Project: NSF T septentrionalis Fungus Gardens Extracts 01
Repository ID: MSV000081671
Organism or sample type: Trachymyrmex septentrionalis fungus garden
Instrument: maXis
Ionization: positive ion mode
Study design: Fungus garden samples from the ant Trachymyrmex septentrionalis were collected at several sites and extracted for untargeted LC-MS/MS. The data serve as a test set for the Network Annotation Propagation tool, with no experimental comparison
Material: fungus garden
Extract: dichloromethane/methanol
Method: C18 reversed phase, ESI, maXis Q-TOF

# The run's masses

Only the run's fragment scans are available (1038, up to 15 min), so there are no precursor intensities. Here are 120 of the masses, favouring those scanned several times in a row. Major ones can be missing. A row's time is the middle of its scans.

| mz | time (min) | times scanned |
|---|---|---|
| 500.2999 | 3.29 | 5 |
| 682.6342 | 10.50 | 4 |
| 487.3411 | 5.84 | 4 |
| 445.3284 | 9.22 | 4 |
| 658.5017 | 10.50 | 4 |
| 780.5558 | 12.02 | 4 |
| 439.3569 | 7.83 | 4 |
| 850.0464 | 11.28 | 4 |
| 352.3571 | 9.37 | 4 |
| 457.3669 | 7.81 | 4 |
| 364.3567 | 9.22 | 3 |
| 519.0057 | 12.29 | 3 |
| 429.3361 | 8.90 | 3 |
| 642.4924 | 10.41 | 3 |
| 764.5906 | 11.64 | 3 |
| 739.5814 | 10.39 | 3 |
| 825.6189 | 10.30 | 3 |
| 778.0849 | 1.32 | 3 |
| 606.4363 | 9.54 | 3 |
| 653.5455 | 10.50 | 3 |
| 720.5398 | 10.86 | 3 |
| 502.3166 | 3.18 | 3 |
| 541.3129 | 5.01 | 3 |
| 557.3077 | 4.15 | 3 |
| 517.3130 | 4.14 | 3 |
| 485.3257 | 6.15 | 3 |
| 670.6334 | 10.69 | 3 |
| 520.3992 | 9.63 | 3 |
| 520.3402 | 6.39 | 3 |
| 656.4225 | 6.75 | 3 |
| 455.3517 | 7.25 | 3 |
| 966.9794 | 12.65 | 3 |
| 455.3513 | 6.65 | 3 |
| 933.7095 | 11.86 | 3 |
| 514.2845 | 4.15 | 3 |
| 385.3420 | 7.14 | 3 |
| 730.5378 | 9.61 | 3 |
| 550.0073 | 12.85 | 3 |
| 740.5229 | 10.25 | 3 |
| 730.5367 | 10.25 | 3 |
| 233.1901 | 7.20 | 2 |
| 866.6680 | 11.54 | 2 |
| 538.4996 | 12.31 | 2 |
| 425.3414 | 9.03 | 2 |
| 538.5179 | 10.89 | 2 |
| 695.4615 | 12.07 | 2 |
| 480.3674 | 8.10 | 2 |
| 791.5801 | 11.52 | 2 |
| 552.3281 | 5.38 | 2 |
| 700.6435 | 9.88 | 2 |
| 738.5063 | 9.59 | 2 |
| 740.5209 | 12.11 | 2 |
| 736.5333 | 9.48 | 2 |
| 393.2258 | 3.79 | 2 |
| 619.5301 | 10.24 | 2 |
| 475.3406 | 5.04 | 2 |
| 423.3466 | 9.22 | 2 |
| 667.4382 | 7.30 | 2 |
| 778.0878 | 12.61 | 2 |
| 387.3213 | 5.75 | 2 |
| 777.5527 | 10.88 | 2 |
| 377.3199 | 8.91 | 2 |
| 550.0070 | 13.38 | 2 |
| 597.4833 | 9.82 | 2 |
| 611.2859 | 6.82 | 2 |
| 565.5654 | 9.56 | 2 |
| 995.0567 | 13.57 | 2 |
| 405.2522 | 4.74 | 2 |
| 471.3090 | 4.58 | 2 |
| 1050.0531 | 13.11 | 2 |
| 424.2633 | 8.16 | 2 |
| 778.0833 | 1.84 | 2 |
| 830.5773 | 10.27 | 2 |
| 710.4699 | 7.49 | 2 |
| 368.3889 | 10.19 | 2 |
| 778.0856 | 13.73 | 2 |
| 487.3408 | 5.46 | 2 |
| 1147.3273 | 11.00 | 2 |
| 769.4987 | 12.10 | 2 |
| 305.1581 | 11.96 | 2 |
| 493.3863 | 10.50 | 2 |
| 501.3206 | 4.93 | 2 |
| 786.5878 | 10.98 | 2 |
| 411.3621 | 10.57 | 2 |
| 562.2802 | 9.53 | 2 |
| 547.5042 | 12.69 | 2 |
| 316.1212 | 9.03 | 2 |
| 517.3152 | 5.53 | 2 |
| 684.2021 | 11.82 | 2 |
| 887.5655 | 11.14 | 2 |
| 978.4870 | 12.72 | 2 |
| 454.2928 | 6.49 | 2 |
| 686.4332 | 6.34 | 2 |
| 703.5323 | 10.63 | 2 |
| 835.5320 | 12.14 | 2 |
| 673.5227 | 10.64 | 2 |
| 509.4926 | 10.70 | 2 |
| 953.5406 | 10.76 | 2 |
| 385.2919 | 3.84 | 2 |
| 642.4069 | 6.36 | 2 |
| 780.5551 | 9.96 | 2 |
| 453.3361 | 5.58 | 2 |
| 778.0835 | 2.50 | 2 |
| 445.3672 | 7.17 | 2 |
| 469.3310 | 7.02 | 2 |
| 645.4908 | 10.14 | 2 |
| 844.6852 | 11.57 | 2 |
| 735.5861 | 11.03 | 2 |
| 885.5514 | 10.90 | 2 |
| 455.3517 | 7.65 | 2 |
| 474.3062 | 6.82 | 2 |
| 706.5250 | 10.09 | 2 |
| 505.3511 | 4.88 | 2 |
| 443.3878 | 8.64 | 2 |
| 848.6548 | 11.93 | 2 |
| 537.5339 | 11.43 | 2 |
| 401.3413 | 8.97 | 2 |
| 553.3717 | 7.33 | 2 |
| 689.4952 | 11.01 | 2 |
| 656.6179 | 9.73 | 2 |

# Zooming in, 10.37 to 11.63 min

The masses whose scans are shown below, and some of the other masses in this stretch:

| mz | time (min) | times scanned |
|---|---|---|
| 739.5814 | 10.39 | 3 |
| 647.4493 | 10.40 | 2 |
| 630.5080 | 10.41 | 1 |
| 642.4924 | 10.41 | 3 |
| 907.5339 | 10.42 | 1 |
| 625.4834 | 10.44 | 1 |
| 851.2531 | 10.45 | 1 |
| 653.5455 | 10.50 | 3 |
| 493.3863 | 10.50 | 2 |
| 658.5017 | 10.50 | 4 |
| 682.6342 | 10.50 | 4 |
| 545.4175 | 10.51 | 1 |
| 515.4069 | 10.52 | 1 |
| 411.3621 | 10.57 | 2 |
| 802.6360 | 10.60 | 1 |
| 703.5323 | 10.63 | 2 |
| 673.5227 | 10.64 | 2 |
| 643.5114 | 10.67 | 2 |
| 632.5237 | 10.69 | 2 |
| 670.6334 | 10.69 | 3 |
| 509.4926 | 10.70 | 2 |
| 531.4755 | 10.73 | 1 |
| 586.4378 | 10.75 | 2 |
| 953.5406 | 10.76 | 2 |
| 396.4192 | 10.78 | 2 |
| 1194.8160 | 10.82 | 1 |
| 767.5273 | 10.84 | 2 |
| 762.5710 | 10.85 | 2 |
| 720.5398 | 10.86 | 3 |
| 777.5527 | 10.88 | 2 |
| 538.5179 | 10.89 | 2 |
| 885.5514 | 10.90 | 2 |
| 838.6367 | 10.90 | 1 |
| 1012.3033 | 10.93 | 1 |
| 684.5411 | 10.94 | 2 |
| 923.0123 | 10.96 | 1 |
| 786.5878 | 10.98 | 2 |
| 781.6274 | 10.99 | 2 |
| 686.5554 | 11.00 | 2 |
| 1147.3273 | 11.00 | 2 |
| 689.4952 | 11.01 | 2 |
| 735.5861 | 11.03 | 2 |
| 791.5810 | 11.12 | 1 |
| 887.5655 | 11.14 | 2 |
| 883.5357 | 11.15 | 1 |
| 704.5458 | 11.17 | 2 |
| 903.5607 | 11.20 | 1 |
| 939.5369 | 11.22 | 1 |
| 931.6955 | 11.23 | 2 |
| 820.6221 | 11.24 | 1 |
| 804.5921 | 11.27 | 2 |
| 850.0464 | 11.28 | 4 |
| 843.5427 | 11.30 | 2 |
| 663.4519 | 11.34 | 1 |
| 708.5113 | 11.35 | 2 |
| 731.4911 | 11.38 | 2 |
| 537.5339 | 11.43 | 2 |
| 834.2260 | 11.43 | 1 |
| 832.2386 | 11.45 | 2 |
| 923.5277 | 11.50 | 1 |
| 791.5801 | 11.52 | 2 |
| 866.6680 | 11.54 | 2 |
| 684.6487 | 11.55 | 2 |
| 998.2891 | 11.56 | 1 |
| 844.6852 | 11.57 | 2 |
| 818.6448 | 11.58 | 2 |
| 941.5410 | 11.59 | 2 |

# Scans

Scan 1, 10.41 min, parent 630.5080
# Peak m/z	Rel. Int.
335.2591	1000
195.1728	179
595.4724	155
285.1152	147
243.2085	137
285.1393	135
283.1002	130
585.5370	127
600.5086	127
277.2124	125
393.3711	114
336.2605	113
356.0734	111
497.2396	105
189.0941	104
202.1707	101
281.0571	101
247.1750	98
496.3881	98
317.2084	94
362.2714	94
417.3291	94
The fragments point to diacylglycerol: DG 18:3_18:3, C39H64O5, [M+NH4]+.
Fragment ions: 202.1707: C15H22+• | 335.2591: C21H35O3+ | 393.3711: C26H49O2+ | 595.4724: C39H63O4+

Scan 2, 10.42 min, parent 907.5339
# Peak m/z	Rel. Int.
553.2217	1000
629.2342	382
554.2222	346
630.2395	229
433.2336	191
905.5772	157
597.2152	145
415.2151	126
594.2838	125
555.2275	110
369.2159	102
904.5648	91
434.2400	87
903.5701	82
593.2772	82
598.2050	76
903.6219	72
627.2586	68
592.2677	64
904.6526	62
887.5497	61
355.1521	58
Ion formula probably C55H72N4NaO6+. (p = 0.64).
Fragment ions: 434.2400: C24H33N3NaO3+ | 629.2342: C35H34N4NaO6+

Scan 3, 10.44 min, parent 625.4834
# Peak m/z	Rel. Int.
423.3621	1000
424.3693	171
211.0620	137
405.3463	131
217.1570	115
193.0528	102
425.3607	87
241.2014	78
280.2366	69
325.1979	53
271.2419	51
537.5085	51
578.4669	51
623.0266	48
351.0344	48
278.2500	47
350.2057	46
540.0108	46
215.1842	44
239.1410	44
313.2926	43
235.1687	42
Ion formula probably C40H65O5+. A better scan would help confirm this. (p = 0.80).
Fragment ions: 235.1687: C15H23O2+ | 271.2419: C20H31+ | 423.3621: C30H47O+ | 424.3693: C30H48O+• | 425.3607: C26H49O4+

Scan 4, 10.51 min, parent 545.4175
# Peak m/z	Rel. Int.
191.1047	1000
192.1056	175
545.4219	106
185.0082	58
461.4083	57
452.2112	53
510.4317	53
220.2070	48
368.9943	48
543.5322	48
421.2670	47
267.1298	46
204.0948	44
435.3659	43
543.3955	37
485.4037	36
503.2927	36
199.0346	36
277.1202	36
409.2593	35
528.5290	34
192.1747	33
Ion formula probably C32H58NaO5+. This ion alone may not settle the call. (p = 0.65).
Fragment ions: 191.1047: C10H16NaO2+ | 545.4219: C32H58NaO5+ precursor

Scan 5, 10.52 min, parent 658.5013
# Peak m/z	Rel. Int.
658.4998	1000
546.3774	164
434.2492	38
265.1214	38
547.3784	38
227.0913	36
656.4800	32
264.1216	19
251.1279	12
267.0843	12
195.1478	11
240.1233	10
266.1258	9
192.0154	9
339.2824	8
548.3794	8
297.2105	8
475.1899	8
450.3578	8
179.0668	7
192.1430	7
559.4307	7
Ion formula probably C38H69NNaO6+. This ion alone may not settle the call. (p = 0.76).
Fragment ions: 179.0668: C8H12NaO3+ | 227.0913: C11H15O5+ | 240.1233: C12H18NO4+ | 251.1279: C14H19O4+ | 265.1214: C18H17O2+ | 267.0843: C11H16NaO6+ | 434.2492: C22H37NNaO6+ | 450.3578: C27H48NO4+ | 546.3774: C30H53NNaO6+ | 559.4307: C33H60NaO5+ | 658.4998: C38H69NNaO6+ precursor

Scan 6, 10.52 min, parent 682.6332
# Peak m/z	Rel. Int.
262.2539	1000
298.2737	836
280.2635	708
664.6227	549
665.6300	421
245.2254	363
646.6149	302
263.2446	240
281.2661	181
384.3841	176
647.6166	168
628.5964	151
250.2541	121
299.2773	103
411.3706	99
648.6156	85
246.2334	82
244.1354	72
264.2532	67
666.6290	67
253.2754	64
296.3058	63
C42H84NO5+; most likely C42H83NO5 as [M+H]+. No structure assigned. (p = 0.96). Class: Sphingolipids.
Fragment ions: 245.2254: C18H29+ | 262.2539: C18H32N+ | 280.2635: C18H34NO+ | 298.2737: C18H36NO2+ | 384.3841: C24H50NO2+ | 646.6149: C42H80NO3+ | 664.6227: C42H82NO4+

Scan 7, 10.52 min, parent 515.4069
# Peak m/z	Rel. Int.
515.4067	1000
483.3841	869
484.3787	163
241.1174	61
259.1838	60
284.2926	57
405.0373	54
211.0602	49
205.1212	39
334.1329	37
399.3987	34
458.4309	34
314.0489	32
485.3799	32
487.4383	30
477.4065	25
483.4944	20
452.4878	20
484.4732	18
Ion formula probably C31H56NaO4+. A better scan would help confirm this.

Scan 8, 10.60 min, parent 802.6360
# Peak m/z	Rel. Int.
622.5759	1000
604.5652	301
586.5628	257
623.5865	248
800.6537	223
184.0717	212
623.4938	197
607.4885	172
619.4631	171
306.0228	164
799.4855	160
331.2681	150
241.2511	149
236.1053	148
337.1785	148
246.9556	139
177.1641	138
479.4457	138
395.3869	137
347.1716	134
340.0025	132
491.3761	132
Ion formula probably C45H88NO10+. A better scan would help confirm this.

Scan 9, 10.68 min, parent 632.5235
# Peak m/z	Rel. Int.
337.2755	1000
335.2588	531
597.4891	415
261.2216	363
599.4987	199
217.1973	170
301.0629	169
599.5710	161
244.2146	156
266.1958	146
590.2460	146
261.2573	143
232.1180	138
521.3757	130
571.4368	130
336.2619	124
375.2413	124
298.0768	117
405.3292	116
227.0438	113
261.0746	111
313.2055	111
Ion formula C39H70NO5+; adduct and structure open. (p = 0.98).
Fragment ions: 232.1180: C10H18NO5+ | 261.2216: C18H29O+ | 261.2573: C19H33+ | 266.1958: C12H28NO5+ | 335.2588: C21H35O3+ | 337.2755: C24H35N+• | 375.2413: C22H33NO4+• | 597.4891: C39H65O4+

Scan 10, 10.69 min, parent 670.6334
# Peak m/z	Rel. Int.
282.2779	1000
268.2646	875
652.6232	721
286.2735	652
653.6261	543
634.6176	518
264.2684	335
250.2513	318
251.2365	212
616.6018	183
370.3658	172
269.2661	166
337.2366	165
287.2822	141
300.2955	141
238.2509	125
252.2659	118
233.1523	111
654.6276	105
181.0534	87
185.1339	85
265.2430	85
C41H84NO5+; most likely C41H83NO5 as [M+H]+. No structure assigned. (p = 0.74).
Fragment ions: 233.1523: C15H21O2+ | 251.2365: C17H31O+ | 264.2684: C18H34N+ | 282.2779: C18H36NO+ | 286.2735: C17H36NO2+ | 370.3658: C23H48NO2+ | 616.6018: C41H78NO2+ | 652.6232: C41H82NO4+

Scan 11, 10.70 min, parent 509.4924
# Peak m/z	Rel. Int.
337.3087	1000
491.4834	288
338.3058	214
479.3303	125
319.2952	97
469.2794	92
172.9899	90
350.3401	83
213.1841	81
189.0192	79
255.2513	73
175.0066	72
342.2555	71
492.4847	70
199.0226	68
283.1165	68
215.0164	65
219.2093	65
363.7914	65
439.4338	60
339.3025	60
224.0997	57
Ion formula probably C33H65O3+. (p = 0.86).
Fragment ions: 213.1841: C13H25O2+ | 337.3087: C22H41O2+ | 491.4834: C33H63O2+

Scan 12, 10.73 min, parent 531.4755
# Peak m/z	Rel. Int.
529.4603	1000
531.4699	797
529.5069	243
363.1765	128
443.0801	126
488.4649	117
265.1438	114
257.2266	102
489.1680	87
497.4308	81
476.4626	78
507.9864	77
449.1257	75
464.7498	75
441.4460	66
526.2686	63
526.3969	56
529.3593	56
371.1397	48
Tentative formulas, best first: C35H63O3+ 0.11. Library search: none.

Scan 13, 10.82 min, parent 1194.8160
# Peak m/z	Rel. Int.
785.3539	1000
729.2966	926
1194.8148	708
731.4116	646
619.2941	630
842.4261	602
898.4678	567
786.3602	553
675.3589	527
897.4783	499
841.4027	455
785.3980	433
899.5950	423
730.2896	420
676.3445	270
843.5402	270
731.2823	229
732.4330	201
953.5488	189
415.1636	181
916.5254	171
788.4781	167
Ion formula probably C73H112NO12+.

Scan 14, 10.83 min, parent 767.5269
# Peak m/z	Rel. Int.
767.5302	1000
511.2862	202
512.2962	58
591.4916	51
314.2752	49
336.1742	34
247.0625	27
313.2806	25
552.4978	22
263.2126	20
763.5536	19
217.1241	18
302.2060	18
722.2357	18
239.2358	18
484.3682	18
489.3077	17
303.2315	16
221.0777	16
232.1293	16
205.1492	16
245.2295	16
Ion formula probably C41H76NaO11+. This ion alone may not settle the call. (p = 0.83).
Fragment ions: 221.0777: C10H14NaO4+ | 239.2358: C16H31O+ | 303.2315: C20H31O2+ | 489.3077: C25H45O9+ | 511.2862: C25H44NaO9+ | 767.5302: C41H76NaO11+ precursor

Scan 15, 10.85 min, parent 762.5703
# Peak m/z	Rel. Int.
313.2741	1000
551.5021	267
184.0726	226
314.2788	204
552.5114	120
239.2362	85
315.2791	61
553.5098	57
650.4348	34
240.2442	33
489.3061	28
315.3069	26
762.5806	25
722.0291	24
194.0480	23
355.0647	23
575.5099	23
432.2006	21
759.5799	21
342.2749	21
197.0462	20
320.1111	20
Tentatively CCCCCCCCCCCCCCCC(=O)OCC(COC1OC(C(=O)O)C(O)C(O)C1O)OC(=O)CCCCCCCCCCCCCCC or a related isomer (C41H76O11, [M+NH4]+). (p = 0.65).
Fragment ions: 239.2362: C16H31O+ | 313.2741: C19H37O3+ | 551.5021: C35H67O4+

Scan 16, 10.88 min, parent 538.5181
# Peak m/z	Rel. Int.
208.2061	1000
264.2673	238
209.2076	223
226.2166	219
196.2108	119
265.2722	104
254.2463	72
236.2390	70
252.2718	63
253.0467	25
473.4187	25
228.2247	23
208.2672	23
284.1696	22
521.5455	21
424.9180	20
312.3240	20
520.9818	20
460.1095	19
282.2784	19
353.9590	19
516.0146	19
Ion formula probably C34H68NO3+. A better scan would help confirm this. (p = 0.82).
Fragment ions: 208.2061: C14H26N+ | 226.2166: C14H28NO+ | 264.2673: C18H34N+

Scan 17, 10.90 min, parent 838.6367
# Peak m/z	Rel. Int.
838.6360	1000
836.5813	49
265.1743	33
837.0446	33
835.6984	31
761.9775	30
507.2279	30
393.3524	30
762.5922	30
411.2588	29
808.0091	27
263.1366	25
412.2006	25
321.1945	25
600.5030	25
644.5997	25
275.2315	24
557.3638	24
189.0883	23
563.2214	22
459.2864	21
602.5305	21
Ion formula probably C46H89NNaO10+. This ion alone may not settle the call.

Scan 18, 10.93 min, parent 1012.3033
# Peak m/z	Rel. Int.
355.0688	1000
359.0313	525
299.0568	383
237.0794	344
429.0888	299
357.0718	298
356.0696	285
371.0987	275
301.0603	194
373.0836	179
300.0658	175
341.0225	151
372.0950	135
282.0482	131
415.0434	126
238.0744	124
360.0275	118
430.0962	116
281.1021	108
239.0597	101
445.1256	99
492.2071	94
Reads as siloxane background ion. (p = 0.95)

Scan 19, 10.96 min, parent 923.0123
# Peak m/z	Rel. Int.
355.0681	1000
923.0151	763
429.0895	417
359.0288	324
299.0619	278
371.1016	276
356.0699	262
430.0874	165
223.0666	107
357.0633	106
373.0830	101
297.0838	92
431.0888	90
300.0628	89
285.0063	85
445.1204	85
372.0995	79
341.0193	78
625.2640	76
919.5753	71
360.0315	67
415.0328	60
Reads as siloxane background ion. (p = 0.95)

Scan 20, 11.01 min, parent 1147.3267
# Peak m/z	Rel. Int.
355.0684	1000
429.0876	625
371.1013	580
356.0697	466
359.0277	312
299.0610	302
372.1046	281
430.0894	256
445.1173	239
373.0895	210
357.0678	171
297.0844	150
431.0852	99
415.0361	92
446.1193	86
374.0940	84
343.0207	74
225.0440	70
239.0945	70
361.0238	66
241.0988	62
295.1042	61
Reads as siloxane background ion. (p = 0.95)

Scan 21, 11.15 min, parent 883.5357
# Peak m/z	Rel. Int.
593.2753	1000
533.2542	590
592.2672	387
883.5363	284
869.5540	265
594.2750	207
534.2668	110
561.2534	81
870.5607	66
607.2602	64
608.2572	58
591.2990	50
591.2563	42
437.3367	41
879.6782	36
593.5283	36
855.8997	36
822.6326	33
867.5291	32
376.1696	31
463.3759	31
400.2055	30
Ion formula probably C55H71N4O6+. This ion alone may not settle the call. (p = 0.55).
Fragment ions: 437.3367: C25H45N2O4+ | 533.2542: C33H33N4O3+ | 534.2668: C38H34N2O+• | 591.2990: C41H39N2O2+ | 592.2672: C37H38NO6+ | 593.2753: C35H37N4O5+ | 594.2750: C39H36N3O3+ | 883.5363: C55H71N4O6+ precursor

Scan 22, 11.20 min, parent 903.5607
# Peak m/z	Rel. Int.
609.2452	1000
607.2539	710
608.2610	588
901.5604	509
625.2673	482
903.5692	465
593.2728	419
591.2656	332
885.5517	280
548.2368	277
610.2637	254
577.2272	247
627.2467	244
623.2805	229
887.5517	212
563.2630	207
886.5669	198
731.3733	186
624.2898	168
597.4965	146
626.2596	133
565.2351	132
Ion formula probably C55H75N4O7+. A better scan would help confirm this. (p = 0.81).
Fragment ions: 548.2368: C30H34N3O7+ | 563.2630: C34H35N4O4+ | 565.2351: C34H33N2O6+ | 593.2728: C35H37N4O5+ | 607.2539: C35H35N4O6+ | 608.2610: C37H38NO7+ | 609.2452: C35H35N3O7+• | 625.2673: C35H37N4O7+ | 885.5517: C55H73N4O6+ | 903.5692: C55H75N4O7+ precursor

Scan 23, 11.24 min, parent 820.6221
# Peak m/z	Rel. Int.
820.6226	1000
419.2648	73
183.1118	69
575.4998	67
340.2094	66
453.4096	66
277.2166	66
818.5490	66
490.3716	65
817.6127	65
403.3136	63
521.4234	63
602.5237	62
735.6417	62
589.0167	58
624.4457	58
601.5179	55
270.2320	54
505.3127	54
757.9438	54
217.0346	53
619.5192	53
Ion formula probably C46H87NNaO9+. This ion alone may not settle the call.

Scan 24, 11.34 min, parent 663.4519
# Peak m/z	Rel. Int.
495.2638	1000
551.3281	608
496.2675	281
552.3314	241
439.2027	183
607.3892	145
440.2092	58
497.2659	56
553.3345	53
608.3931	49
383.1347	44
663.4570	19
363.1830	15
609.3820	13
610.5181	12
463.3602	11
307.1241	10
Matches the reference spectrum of Tris(2,4-di-tert-butylphenyl)phosphate. Formula C42H63O4P, ion [M+H]+, structure CC(C)(C)c1ccc(OP(=O)(Oc2ccc(C(C)(C)C)cc2C(C)(C)C)Oc2ccc(C(C)(C)C)cc2C(C)(C)C)c(C(C)(C)C)c1.
Fragment ions: 439.2027: C26H32O4P+ | 495.2638: C30H40O4P+ | 551.3281: C34H48O4P+ | 607.3892: C38H56O4P+ | 663.4570: C42H64O4P+ precursor

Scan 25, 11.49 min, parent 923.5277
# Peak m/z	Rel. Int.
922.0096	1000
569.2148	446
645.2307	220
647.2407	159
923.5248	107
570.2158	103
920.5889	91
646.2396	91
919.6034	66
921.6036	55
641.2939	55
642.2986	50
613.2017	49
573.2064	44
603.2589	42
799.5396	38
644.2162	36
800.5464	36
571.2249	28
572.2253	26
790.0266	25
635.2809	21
Ion formula probably C55H72N4NaO7+. A better scan would help confirm this. Some main peaks are unassigned, so the spectrum may be mixed.

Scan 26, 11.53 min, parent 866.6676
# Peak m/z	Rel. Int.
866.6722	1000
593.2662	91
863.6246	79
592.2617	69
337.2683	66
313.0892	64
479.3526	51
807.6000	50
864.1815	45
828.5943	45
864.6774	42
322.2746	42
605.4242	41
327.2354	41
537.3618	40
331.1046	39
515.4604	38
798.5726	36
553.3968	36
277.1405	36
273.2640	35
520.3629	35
Ion formula probably C48H93NNaO10+. This ion alone may not settle the call.

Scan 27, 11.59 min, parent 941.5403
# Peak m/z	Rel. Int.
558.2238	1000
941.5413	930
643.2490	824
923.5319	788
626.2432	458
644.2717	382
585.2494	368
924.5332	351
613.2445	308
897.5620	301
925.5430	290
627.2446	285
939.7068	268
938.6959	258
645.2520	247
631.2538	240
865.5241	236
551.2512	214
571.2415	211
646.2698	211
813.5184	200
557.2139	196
Ion formula probably C55H74N4NaO8+. This ion alone may not settle the call. (p = 0.52).
Fragment ions: 613.2445: C35H34N4NaO5+ | 643.2490: C36H36N4NaO6+ | 644.2717: C37H39N3NaO6+ | 646.2698: C39H38N2O7+• | 923.5319: C55H72N4NaO7+ | 941.5413: C55H74N4NaO8+ precursor

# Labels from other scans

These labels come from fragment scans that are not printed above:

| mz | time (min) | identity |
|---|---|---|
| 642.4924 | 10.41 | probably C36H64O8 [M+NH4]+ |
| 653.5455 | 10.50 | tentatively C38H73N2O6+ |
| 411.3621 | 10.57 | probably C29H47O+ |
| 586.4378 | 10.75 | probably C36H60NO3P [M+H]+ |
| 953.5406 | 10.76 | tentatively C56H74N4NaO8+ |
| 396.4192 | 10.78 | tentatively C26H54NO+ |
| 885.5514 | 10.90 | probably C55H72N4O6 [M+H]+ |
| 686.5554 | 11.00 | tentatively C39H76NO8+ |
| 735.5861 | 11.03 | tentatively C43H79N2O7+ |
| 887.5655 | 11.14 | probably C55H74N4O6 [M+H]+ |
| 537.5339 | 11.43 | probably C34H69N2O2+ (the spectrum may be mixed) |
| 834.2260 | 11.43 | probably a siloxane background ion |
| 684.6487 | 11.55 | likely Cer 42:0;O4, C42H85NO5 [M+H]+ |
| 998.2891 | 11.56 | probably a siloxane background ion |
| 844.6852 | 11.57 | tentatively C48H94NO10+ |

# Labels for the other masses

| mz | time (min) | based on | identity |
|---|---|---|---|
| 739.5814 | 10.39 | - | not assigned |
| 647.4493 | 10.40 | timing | probably [M+Na]+ of the molecule that gives 642.4924 (C36H64O8) |
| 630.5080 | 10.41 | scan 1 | DG 18:3_18:3, C39H64O5 [M+NH4]+ |
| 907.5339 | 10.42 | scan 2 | tentatively C55H72N4NaO6+ |
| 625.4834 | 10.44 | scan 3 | tentatively C40H65O5+ |
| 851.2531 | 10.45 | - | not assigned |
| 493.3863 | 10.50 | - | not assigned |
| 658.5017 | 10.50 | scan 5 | tentatively C38H69NNaO6+ |
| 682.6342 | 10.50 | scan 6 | probably C42H83NO5 [M+H]+ |
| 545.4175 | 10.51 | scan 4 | tentatively C32H58NaO5+ |
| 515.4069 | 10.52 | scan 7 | tentatively C31H56NaO4+ |
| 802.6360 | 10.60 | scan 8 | tentatively C45H88NO10+ |
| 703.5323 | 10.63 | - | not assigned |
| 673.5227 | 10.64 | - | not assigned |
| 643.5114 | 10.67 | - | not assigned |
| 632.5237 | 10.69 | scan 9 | C39H70NO5+ |
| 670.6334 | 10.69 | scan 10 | probably C41H83NO5 [M+H]+ |
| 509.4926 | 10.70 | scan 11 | tentatively C33H65O3+ |
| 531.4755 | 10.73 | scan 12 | not assigned |
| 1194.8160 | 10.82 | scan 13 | tentatively C73H112NO12+ |
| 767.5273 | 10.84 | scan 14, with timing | probably [M+Na]+ of the molecule that gives 762.5710 (C41H76O11) |
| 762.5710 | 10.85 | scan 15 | tentatively CCCCCCCCCCCCCCCC(=O)OCC(COC1OC(C(=O)O)C(O)C(O)C1O)OC(=O)CCCCCCCCCCCCCCC or an isomer, C41H76O11 [M+NH4]+ |
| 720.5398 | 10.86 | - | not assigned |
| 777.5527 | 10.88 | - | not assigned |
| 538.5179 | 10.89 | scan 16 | tentatively C34H68NO3+ |
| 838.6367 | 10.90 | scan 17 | tentatively C46H89NNaO10+ |
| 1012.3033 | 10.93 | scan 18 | probably a siloxane background ion |
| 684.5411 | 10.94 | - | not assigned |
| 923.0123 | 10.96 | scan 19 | probably a siloxane background ion |
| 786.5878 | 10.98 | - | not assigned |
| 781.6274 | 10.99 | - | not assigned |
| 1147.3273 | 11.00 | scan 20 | probably a siloxane background ion |
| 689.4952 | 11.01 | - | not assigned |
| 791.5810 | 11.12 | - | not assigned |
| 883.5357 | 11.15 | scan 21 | tentatively C55H71N4O6+ |
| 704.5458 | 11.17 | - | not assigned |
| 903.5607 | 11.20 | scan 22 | tentatively C55H75N4O7+ |
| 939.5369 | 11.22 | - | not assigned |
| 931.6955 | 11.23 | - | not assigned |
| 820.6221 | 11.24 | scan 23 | tentatively C46H87NNaO9+ |
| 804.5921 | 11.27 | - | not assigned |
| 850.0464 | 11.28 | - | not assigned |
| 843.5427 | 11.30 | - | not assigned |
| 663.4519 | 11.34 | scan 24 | putatively Tris(2,4-di-tert-butylphenyl)phosphate, C42H63O4P [M+H]+, usually a lab contaminant |
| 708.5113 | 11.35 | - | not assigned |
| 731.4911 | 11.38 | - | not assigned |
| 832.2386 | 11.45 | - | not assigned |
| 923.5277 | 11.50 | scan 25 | tentatively C55H72N4NaO7+ (the spectrum may be mixed) |
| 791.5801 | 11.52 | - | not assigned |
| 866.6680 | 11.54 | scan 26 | tentatively C48H93NNaO10+ |
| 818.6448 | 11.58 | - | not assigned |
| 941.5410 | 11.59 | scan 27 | tentatively C55H74N4NaO8+ |

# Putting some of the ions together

- At 10.41 min, 2 masses probably come from one molecule, C36H64O8: 642.4924 [M+NH4]+ and 647.4493 [M+Na]+.
- At 10.85 min, 2 masses probably come from one molecule, tentatively CCCCCCCCCCCCCCCC(=O)OCC(COC1OC(C(=O)O)C(O)C(O)C1O)OC(=O)CCCCCCCCCCCCCCC or an isomer (C41H76O11): 762.5710 [M+NH4]+ and 767.5273 [M+Na]+.